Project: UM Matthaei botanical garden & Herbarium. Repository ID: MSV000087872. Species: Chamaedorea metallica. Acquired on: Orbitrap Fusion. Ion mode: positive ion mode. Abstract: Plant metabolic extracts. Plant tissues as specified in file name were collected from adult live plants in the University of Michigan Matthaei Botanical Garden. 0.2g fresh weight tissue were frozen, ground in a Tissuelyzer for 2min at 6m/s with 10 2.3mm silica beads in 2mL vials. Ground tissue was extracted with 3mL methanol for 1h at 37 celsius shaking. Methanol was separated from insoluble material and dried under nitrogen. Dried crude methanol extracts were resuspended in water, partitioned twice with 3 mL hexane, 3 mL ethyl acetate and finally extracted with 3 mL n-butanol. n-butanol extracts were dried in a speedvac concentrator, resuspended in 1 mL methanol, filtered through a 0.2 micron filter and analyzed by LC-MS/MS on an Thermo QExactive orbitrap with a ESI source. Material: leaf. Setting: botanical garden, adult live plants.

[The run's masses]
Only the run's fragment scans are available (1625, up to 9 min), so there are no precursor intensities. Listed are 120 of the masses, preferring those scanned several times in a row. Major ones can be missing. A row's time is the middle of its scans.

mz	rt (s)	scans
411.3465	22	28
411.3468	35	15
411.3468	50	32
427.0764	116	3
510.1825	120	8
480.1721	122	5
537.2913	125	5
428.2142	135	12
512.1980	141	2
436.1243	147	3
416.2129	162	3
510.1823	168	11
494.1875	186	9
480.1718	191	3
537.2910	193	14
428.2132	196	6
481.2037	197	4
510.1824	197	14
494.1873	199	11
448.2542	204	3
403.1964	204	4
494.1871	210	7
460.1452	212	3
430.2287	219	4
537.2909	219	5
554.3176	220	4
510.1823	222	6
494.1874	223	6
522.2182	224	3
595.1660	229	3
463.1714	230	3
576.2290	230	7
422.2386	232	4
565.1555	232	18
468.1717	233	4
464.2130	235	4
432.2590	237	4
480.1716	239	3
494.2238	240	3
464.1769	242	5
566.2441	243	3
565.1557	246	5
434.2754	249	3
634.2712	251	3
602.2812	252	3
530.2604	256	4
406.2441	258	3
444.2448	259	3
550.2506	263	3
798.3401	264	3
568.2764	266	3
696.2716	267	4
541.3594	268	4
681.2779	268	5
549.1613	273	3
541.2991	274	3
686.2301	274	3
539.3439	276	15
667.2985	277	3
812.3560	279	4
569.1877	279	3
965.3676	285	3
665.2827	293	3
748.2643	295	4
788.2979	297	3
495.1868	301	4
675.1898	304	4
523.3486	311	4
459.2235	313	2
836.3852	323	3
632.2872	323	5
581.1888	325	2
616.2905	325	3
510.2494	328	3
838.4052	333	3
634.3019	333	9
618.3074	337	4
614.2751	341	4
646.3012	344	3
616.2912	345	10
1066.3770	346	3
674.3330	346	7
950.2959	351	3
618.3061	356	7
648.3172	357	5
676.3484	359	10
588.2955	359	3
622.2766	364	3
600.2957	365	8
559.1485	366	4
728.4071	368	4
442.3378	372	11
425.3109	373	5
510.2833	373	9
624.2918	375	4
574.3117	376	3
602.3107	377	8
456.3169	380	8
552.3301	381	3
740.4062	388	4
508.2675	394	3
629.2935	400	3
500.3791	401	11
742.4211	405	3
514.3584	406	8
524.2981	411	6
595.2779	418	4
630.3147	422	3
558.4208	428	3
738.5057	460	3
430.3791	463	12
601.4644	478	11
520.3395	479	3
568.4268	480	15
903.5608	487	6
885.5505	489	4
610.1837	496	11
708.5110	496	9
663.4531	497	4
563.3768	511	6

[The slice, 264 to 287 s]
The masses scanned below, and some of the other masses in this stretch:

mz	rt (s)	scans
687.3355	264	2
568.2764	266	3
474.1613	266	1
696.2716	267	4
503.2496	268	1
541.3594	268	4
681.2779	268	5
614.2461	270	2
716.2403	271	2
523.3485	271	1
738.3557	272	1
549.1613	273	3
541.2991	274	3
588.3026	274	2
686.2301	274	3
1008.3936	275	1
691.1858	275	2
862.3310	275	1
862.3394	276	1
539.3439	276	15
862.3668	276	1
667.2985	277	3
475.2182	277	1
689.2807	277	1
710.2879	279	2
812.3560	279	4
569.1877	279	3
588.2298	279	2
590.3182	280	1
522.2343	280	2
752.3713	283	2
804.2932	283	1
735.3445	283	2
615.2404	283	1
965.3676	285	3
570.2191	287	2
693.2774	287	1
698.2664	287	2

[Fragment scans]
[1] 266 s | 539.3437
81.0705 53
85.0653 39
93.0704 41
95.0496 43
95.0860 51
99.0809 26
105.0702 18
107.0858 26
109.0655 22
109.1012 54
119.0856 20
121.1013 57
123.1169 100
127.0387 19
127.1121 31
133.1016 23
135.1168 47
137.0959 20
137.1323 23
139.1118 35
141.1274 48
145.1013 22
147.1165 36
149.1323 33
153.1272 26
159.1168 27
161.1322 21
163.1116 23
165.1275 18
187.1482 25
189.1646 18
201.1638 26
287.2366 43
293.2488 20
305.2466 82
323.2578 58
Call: Best ion formula, uncertain: C26H51O11+. Another ion of the same compound would help confirm this. Estimated probability 0.55.
Peak assignments: m/z 81.0705 C6H9+ | m/z 85.0653 C5H9O+ | m/z 93.0704 C7H9+ | m/z 95.0496 C6H7O+ | m/z 95.0860 C7H11+ | m/z 99.0809 C6H11O+ | m/z 105.0702 C8H9+ | m/z 107.0858 C8H11+ | m/z 109.0655 C7H9O+ | m/z 109.1012 C8H13+ | m/z 119.0856 C9H11+ | m/z 121.1013 C9H13+ | m/z 123.1169 C9H15+ | m/z 127.1121 C8H15O+ | m/z 133.1016 C10H13+ | m/z 135.1168 C10H15+ | m/z 137.0959 C9H13O+ | m/z 137.1323 C10H17+ | m/z 139.1118 C9H15O+ | m/z 141.1274 C9H17O+ | m/z 145.1013 C11H13+ | m/z 147.1165 C11H15+ | m/z 149.1323 C11H17+ | m/z 153.1272 C10H17O+ | m/z 159.1168 C12H15+ | m/z 161.1322 C12H17+ | m/z 163.1116 C11H15O+ | m/z 165.1275 C11H17O+ | m/z 187.1482 C14H19+ | m/z 189.1646 C14H21+ | m/z 201.1638 C15H21+ | m/z 287.2366 C20H31O+ | m/z 293.2488 C19H33O2+

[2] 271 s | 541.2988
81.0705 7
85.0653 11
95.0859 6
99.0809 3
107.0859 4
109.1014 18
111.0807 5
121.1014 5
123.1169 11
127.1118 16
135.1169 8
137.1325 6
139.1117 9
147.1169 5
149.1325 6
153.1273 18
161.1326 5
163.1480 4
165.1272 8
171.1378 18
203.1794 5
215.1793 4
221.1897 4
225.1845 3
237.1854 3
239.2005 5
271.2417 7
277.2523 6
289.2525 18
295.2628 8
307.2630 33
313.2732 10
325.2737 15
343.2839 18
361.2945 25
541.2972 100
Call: Tentative formulas, best first: C28H45O10+ 0.24. By mass alone: 163.1480 C12H19+, 161.1326 C12H17+, 149.1325 C11H17+, 147.1169 C11H15+, 137.1325 C10H17+, 135.1169 C10H15+, 123.1169 C9H15+, 121.1014 C9H13+, 109.1014 C8H13+, 107.0859 C8H11+, 99.0809 C6H11O+, 95.0859 C7H11+, 85.0653 C5H9O+, 81.0705 C6H9+.

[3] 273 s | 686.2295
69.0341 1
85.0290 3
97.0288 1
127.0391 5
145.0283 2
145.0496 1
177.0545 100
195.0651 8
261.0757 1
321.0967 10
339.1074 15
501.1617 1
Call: Ion C30H40NO17+, likely [M+NH4]+ of C30H36O17; structure open. Estimated probability 0.92.
Peak assignments: m/z 177.0545 C10H9O3+ | m/z 195.0651 C10H11O4+ | m/z 321.0967 C16H17O7+ | m/z 339.1074 C16H19O8+

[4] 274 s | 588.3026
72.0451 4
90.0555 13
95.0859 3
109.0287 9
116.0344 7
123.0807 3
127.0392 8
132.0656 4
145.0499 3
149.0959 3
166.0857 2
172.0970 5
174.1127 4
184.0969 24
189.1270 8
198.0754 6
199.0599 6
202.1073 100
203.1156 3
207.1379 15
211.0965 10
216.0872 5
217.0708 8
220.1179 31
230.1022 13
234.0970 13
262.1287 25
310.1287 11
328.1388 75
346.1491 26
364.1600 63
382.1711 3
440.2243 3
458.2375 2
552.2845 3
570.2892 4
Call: The ion is C28H46NO12+. Estimated probability 0.95.
Peak assignments: m/z 90.0555 C3H8NO2+ | m/z 109.0287 C6H5O2+ | m/z 116.0344 C4H6NO3+ | m/z 132.0656 C5H10NO3+ | m/z 172.0970 C8H14NO3+ | m/z 184.0969 C9H14NO3+ | m/z 189.1270 C13H17O+ | m/z 198.0754 C9H12NO4+ | m/z 199.0599 C9H11O5+ | m/z 202.1073 C9H16NO4+ | m/z 207.1379 C13H19O2+ | m/z 211.0965 C11H15O4+ | m/z 216.0872 C9H14NO5+ | m/z 217.0708 C9H13O6+ | m/z 220.1179 C9H18NO5+ | m/z 230.1022 C10H16NO5+ | m/z 234.0970 C9H16NO6+ | m/z 262.1287 C11H20NO6+ | m/z 310.1287 C15H20NO6+ | m/z 328.1388 C15H22NO7+ | m/z 346.1491 C15H24NO8+ | m/z 364.1600 C15H26NO9+

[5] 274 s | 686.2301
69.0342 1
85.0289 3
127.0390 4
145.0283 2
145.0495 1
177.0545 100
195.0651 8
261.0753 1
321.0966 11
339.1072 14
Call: Ion C30H40NO17+, likely [M+NH4]+ of C30H36O17; structure open. Estimated probability 0.92.
Peak assignments: m/z 177.0545 C10H9O3+ | m/z 195.0651 C10H11O4+ | m/z 321.0966 C16H17O7+ | m/z 339.1072 C16H19O8+

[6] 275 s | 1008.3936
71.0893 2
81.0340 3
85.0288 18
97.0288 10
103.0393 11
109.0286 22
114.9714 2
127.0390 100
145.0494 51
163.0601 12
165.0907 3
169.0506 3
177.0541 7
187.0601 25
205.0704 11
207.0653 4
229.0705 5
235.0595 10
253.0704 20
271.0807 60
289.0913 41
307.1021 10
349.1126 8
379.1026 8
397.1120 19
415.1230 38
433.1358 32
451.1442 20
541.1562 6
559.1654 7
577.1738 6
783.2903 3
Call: By mass alone: 109.0286 C6H5O2+, 103.0393 C4H7O3+, 97.0288 C5H5O2+, 85.0288 C4H5O2+.

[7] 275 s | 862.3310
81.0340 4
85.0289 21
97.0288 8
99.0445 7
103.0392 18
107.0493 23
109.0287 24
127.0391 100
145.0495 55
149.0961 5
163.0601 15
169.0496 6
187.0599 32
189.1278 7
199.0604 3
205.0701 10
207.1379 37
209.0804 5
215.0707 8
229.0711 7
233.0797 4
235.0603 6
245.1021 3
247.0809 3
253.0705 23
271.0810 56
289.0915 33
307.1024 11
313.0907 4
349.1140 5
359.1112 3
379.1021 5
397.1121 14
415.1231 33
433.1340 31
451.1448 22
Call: Best ion formula, uncertain: C38H56NO21+. This scan alone may not settle the call. Estimated probability 0.59.
Peak assignments: m/z 85.0289 C4H5O2+ | m/z 97.0288 C5H5O2+ | m/z 99.0445 C5H7O2+ | m/z 103.0392 C4H7O3+ | m/z 107.0493 C7H7O+ | m/z 109.0287 C6H5O2+ | m/z 145.0495 C6H9O4+ | m/z 149.0961 C10H13O+ | m/z 163.0601 C6H11O5+ | m/z 169.0496 C8H9O4+ | m/z 187.0599 C8H11O5+ | m/z 189.1278 C13H17O+ | m/z 205.0701 C8H13O6+ | m/z 207.1379 C13H19O2+ | m/z 209.0804 C11H13O4+ | m/z 215.0707 C13H11O3+ | m/z 229.0711 C10H13O6+ | m/z 235.0603 C12H11O5+ | m/z 253.0705 C12H13O6+ | m/z 271.0810 C12H15O7+ | m/z 289.0915 C12H17O8+ | m/z 307.1024 C12H19O9+ | m/z 349.1140 C14H21O10+ | m/z 379.1021 C18H19O9+ | m/z 397.1121 C18H21O10+ | m/z 415.1231 C18H23O11+ | m/z 433.1340 C18H25O12+ | m/z 451.1448 C18H27O13+

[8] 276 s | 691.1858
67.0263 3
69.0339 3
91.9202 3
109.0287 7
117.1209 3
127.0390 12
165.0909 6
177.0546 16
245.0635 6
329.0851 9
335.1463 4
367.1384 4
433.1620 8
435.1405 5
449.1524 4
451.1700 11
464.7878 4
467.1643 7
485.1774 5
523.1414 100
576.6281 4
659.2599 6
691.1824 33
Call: Elutes with scan 3, and together they fit one molecule, C30H36O17, as [M+NH4]+ there and [M+Na]+ here. That would make the ion C30H36NaO17+.
Peak assignments: m/z 109.0287 C6H5O2+ | m/z 165.0909 C10H13O2+ | m/z 177.0546 C10H9O3+ | m/z 245.0635 C8H14NaO7+ | m/z 329.0851 C12H18NaO9+ | m/z 433.1620 C24H26NaO6+ | m/z 435.1405 C23H24NaO7+ | m/z 449.1524 C15H29O15+ | m/z 485.1774 C24H30NaO9+ | m/z 523.1414 C22H28NaO13+ | m/z 691.1824 C30H36NaO17+ precursor

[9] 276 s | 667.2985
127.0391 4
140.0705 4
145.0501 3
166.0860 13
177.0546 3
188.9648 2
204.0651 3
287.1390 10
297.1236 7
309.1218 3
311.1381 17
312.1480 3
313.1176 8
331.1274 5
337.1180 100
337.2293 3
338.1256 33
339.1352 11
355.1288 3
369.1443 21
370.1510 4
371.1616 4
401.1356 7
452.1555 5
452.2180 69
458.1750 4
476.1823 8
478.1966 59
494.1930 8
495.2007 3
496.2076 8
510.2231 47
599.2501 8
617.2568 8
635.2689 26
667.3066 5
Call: Ion C34H43N4O10+, likely [M+H]+ of C34H42N4O10; structure open. Estimated probability 0.92. Likely class: Tetrapyrroles and derivatives.
Peak assignments: m/z 166.0860 C9H12NO2+ | m/z 287.1390 C16H19N2O3+ | m/z 297.1236 C17H17N2O3+ | m/z 311.1381 C18H19N2O3+ | m/z 313.1176 C17H17N2O4+ | m/z 337.1180 C19H17N2O4+ | m/z 338.1256 C16H20NO7+ | m/z 339.1352 C19H19N2O4+ | m/z 369.1443 C20H21N2O5+ | m/z 371.1616 C20H23N2O5+ | m/z 401.1356 C20H21N2O7+ | m/z 452.1555 C21H26NO10+ | m/z 452.2180 C25H30N3O5+ | m/z 458.1750 C31H24NO3+ | m/z 476.1823 C26H26N3O6+ | m/z 478.1966 C26H28N3O6+ | m/z 494.1930 C26H28N3O7+ | m/z 496.2076 C26H30N3O7+ | m/z 510.2231 C27H32N3O7+ | m/z 599.2501 C33H35N4O7+ | m/z 635.2689 C33H39N4O9+ loss of CH4O | m/z 667.3066 C34H43N4O10+ precursor
Ranked candidates for C34H42N4O10 [M+H]+: COC(=O)C1C(=O)c2c([nH]c(CC3NC(=O)C(C)=C3CCO)c2C)C1c1[nH]c(CC2NC(=O)C(C(O)CO)=C2C)c(C)c1CCC(=O)O (in silico) 0.16 | something else 0.84

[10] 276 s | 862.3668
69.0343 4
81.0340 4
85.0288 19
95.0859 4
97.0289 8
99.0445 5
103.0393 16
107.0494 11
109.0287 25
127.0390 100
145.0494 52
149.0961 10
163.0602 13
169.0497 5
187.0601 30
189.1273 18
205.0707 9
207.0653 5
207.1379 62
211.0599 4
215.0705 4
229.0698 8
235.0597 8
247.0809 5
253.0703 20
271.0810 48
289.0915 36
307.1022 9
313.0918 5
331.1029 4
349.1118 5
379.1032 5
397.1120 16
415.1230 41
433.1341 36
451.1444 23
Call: By mass alone: 109.0287 C6H5O2+, 107.0494 C7H7O+, 103.0393 C4H7O3+, 99.0445 C5H7O2+, 97.0289 C5H5O2+, 85.0288 C4H5O2+.

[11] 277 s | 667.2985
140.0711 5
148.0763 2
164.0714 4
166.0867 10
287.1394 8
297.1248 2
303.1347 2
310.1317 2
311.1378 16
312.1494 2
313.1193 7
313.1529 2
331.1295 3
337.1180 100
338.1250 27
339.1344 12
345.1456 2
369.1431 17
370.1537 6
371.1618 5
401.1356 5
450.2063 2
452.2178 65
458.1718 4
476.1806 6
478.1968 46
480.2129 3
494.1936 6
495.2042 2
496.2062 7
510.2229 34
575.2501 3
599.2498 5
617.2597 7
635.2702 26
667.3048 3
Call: Ion C34H43N4O10+, likely [M+H]+ of C34H42N4O10; structure open. Estimated probability 0.93.
Peak assignments: m/z 140.0711 C7H10NO2+ | m/z 164.0714 C9H10NO2+ | m/z 166.0867 C9H12NO2+ | m/z 287.1394 C16H19N2O3+ | m/z 311.1378 C15H21NO6+• | m/z 313.1193 C17H17N2O4+ | m/z 337.1180 C19H17N2O4+ | m/z 338.1250 C16H20NO7+ | m/z 339.1344 C19H19N2O4+ | m/z 371.1618 C20H23N2O5+ | m/z 401.1356 C20H21N2O7+ | m/z 452.2178 C25H30N3O5+ | m/z 476.1806 C26H26N3O6+ | m/z 478.1968 C26H28N3O6+ | m/z 494.1936 C26H28N3O7+ | m/z 510.2229 C27H32N3O7+ | m/z 599.2498 C33H35N4O7+ | m/z 617.2597 C33H37N4O8+ | m/z 635.2702 C33H39N4O9+ loss of CH4O | m/z 667.3048 C34H43N4O10+ precursor
Ranked candidates for C34H42N4O10 [M+H]+: COC(=O)C1C(=O)c2c([nH]c(CC3NC(=O)C(C)=C3CCO)c2C)C1c1[nH]c(CC2NC(=O)C(C(O)CO)=C2C)c(C)c1CCC(=O)O (in silico) 0.16 | something else 0.84

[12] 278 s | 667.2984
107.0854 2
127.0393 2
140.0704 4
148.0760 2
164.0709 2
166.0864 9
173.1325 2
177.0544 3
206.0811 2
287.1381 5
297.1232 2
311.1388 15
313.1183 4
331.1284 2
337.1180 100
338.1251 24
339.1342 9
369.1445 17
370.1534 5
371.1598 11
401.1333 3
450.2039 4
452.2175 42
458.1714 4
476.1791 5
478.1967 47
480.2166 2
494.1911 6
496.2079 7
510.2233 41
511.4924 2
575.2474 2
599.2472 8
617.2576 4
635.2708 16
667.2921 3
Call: Ion C34H43N4O10+, likely [M+H]+ of C34H42N4O10; structure open. Estimated probability 0.93. Likely class: Tetrapyrroles and derivatives.
Peak assignments: m/z 166.0864 C9H12NO2+ | m/z 287.1381 C16H19N2O3+ | m/z 311.1388 C18H19N2O3+ | m/z 337.1180 C19H17N2O4+ | m/z 338.1251 C16H20NO7+ | m/z 339.1342 C19H19N2O4+ | m/z 369.1445 C20H21N2O5+ | m/z 371.1598 C20H23N2O5+ | m/z 450.2039 C25H28N3O5+ | m/z 452.2175 C25H30N3O5+ | m/z 458.1714 C26H24N3O5+ | m/z 478.1967 C26H28N3O6+ | m/z 496.2079 C26H30N3O7+ | m/z 510.2233 C27H32N3O7+ | m/z 635.2708 C33H39N4O9+ loss of CH4O | m/z 667.2921 C34H43N4O10+ precursor
Ranked candidates for C34H42N4O10 [M+H]+: COC(=O)C1C(=O)c2c([nH]c(CC3NC(=O)C(C)=C3CCO)c2C)C1c1[nH]c(CC2NC(=O)C(C(O)CO)=C2C)c(C)c1CCC(=O)O (in silico) 0.16 | something else 0.84

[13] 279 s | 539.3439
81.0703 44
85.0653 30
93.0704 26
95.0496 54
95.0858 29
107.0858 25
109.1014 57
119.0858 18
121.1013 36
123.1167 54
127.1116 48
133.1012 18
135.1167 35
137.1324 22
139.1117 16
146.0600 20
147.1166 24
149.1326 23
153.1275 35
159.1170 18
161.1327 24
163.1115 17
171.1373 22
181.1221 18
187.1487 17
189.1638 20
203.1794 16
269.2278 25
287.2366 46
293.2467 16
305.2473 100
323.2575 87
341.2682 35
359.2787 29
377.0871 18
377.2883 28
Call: Best ion formula, uncertain: C26H51O11+. Another ion of the same compound would help confirm this. Estimated probability 0.51.
Peak assignments: m/z 81.0703 C6H9+ | m/z 85.0653 C5H9O+ | m/z 93.0704 C7H9+ | m/z 95.0496 C6H7O+ | m/z 95.0858 C7H11+ | m/z 107.0858 C8H11+ | m/z 109.1014 C8H13+ | m/z 119.0858 C9H11+ | m/z 121.1013 C9H13+ | m/z 123.1167 C9H15+ | m/z 127.1116 C8H15O+ | m/z 133.1012 C10H13+ | m/z 135.1167 C10H15+ | m/z 137.1324 C10H17+ | m/z 139.1117 C9H15O+ | m/z 147.1166 C11H15+ | m/z 149.1326 C11H17+ | m/z 153.1275 C10H17O+ | m/z 159.1170 C12H15+ | m/z 161.1327 C12H17+ | m/z 163.1115 C11H15O+ | m/z 181.1221 C11H17O2+ | m/z 187.1487 C14H19+ | m/z 189.1638 C14H21+ | m/z 203.1794 C15H23+ | m/z 269.2278 C20H29+ | m/z 287.2366 C20H31O+ | m/z 293.2467 C19H33O2+ | m/z 341.2682 C20H37O4+ | m/z 359.2787 C20H39O5+

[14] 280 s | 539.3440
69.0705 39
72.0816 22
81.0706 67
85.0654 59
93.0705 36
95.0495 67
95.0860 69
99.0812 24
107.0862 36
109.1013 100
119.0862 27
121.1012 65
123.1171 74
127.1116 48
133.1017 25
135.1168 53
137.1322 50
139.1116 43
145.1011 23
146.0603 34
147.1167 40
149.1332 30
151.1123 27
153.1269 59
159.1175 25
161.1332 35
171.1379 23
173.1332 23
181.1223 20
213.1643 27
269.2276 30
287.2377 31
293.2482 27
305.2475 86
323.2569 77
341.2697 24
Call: Best ion formula, uncertain: C26H51O11+. Another ion of the same compound would help confirm this. Estimated probability 0.57.
Peak assignments: m/z 69.0705 C5H9+ | m/z 81.0706 C6H9+ | m/z 85.0654 C5H9O+ | m/z 93.0705 C7H9+ | m/z 95.0495 C6H7O+ | m/z 95.0860 C7H11+ | m/z 99.0812 C6H11O+ | m/z 107.0862 C8H11+ | m/z 109.1013 C8H13+ | m/z 119.0862 C9H11+ | m/z 121.1012 C9H13+ | m/z 123.1171 C9H15+ | m/z 127.1116 C8H15O+ | m/z 133.1017 C10H13+ | m/z 135.1168 C10H15+ | m/z 137.1322 C10H17+ | m/z 139.1116 C9H15O+ | m/z 145.1011 C11H13+ | m/z 147.1167 C11H15+ | m/z 149.1332 C11H17+ | m/z 151.1123 C10H15O+ | m/z 153.1269 C10H17O+ | m/z 159.1175 C12H15+ | m/z 161.1332 C12H17+ | m/z 171.1379 C10H19O2+ | m/z 173.1332 C13H17+ | m/z 181.1223 C11H17O2+ | m/z 213.1643 C16H21+ | m/z 269.2276 C20H29+ | m/z 287.2377 C20H31O+ | m/z 293.2482 C19H33O2+ | m/z 341.2697 C20H37O4+

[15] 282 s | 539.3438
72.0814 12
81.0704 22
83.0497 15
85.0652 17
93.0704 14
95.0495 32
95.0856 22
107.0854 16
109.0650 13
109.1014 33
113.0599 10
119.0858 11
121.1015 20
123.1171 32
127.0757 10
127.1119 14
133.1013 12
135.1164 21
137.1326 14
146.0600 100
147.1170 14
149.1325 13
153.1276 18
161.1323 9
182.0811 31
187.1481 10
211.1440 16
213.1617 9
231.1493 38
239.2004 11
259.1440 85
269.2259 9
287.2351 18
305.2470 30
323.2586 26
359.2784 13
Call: Tentative formulas, best first: C27H47N4O7+ 0.16. By mass alone: 161.1323 C12H17+, 149.1325 C11H17+, 147.1170 C11H15+, 137.1326 C10H17+, 135.1164 C10H15+, 133.1013 C10H13+, 127.0757 C7H11O2+, 123.1171 C9H15+, 121.1015 C9H13+, 119.0858 C9H11+, 109.1014 C8H13+, 109.0650 C7H9O+, 107.0854 C8H11+, 95.0856 C7H11+, 95.0495 C6H7O+, 93.0704 C7H9+, 85.0652 C5H9O+, 83.0497 C5H7O+, 81.0704 C6H9+, 72.0814 C4H10N+.

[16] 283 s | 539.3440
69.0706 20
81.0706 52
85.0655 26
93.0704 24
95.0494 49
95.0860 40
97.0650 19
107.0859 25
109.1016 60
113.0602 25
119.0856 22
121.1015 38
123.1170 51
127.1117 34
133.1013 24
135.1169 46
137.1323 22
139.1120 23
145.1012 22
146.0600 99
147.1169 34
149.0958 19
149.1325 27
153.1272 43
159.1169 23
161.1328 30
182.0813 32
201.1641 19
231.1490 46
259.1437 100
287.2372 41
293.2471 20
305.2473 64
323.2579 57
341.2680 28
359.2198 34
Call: Tentative formulas, best first: C27H47N4O7+ 0.16. By mass alone: 161.1328 C12H17+, 159.1169 C12H15+, 149.1325 C11H17+, 147.1169 C11H15+, 145.1012 C11H13+, 139.1120 C9H15O+, 137.1323 C10H17+, 135.1169 C10H15+, 133.1013 C10H13+, 123.1170 C9H15+, 121.1015 C9H13+, 119.0856 C9H11+, 113.0602 C6H9O2+, 109.1016 C8H13+, 107.0859 C8H11+, 95.0860 C7H11+, 95.0494 C6H7O+, 93.0704 C7H9+, 85.0655 C5H9O+, 81.0706 C6H9+, 69.0706 C5H9+.

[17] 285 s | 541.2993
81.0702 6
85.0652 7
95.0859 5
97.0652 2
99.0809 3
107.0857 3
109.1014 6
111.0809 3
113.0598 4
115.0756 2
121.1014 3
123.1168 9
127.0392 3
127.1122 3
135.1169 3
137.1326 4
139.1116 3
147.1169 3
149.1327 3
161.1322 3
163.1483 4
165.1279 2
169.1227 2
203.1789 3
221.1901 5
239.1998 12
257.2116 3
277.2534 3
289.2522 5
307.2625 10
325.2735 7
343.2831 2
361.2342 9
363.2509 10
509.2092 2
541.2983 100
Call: Ion C26H46NaO10+, likely [M+Na]+ of C26H46O10; structure open. This scan alone may not settle the call. Estimated probability 0.73.
Peak assignments: m/z 81.0702 C6H9+ | m/z 85.0652 C5H9O+ | m/z 95.0859 C7H11+ | m/z 97.0652 C6H9O+ | m/z 99.0809 C6H11O+ | m/z 107.0857 C8H11+ | m/z 109.1014 C8H13+ | m/z 111.0809 C7H11O+ | m/z 113.0598 C6H9O2+ | m/z 115.0756 C6H11O2+ | m/z 121.1014 C9H13+ | m/z 123.1168 C9H15+ | m/z 127.1122 C8H15O+ | m/z 135.1169 C10H15+ | m/z 137.1326 C10H17+ | m/z 139.1116 C9H15O+ | m/z 147.1169 C11H15+ | m/z 149.1327 C11H17+ | m/z 161.1322 C12H17+ | m/z 163.1483 C12H19+ | m/z 165.1279 C11H17O+ | m/z 169.1227 C10H17O2+ | m/z 203.1789 C15H23+ | m/z 221.1901 C15H25O+ | m/z 257.2116 C15H29O3+ | m/z 277.2534 C19H33O+ | m/z 343.2831 C20H39O4+ | m/z 361.2342 C20H34NaO4+ | m/z 363.2509 C20H36NaO4+ | m/z 541.2983 C26H46NaO10+ precursor

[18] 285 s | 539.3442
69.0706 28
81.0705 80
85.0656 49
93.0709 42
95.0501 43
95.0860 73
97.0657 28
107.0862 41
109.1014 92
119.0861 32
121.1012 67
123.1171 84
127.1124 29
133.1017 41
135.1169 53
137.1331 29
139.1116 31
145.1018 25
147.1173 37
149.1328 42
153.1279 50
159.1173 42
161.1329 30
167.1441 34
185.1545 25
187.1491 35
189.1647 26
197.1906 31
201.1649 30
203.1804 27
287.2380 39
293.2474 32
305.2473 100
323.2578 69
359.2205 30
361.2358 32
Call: Tentative formulas, best first: C27H47N4O7+ 0.15. By mass alone: 167.1441 C11H19O+, 161.1329 C12H17+, 159.1173 C12H15+, 153.1279 C10H17O+, 149.1328 C11H17+, 147.1173 C11H15+, 145.1018 C11H13+, 137.1331 C10H17+, 135.1169 C10H15+, 133.1017 C10H13+, 127.1124 C8H15O+, 123.1171 C9H15+, 121.1012 C9H13+, 119.0861 C9H11+, 109.1014 C8H13+, 107.0862 C8H11+, 97.0657 C6H9O+, 95.0860 C7H11+, 95.0501 C6H7O+, 93.0709 C7H9+, 85.0656 C5H9O+, 81.0705 C6H9+, 69.0706 C5H9+.

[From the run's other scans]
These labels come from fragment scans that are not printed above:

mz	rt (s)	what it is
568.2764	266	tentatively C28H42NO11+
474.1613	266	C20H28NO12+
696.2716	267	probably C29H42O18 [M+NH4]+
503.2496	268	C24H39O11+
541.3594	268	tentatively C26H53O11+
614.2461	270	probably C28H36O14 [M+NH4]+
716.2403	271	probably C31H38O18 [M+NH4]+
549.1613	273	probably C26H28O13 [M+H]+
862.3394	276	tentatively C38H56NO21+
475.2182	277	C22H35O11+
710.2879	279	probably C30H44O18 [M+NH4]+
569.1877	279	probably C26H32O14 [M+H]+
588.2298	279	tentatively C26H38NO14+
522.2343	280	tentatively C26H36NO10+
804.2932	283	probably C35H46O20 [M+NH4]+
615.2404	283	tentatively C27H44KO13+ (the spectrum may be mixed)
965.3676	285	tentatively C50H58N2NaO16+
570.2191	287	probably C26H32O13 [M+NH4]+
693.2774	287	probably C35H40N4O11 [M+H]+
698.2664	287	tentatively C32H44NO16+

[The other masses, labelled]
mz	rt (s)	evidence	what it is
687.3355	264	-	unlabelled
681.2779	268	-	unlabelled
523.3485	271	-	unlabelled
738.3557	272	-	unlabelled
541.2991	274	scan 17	probably C26H46O10 [M+Na]+
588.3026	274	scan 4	C28H46NO12+
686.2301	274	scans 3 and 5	probably C30H36O17 [M+NH4]+
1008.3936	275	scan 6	unlabelled
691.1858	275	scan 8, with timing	probably [M+Na]+ of the molecule that gives 686.2301 (C30H36O17)
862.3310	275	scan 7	tentatively C38H56NO21+
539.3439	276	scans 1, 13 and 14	tentatively C26H51O11+
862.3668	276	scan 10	unlabelled
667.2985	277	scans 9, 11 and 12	probably C34H42N4O10 [M+H]+
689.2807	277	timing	probably [M+Na]+ of the molecule that gives 667.2985 (C34H42N4O10)
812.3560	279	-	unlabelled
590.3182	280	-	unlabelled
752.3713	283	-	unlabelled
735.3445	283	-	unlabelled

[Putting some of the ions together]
- At 274 s, 2 masses probably come from one molecule, C30H36O17: 686.2301 [M+NH4]+ and 691.1858 [M+Na]+.
- At 277 s, 2 masses probably come from one molecule, C34H42N4O10: 667.2985 [M+H]+ and 689.2807 [M+Na]+.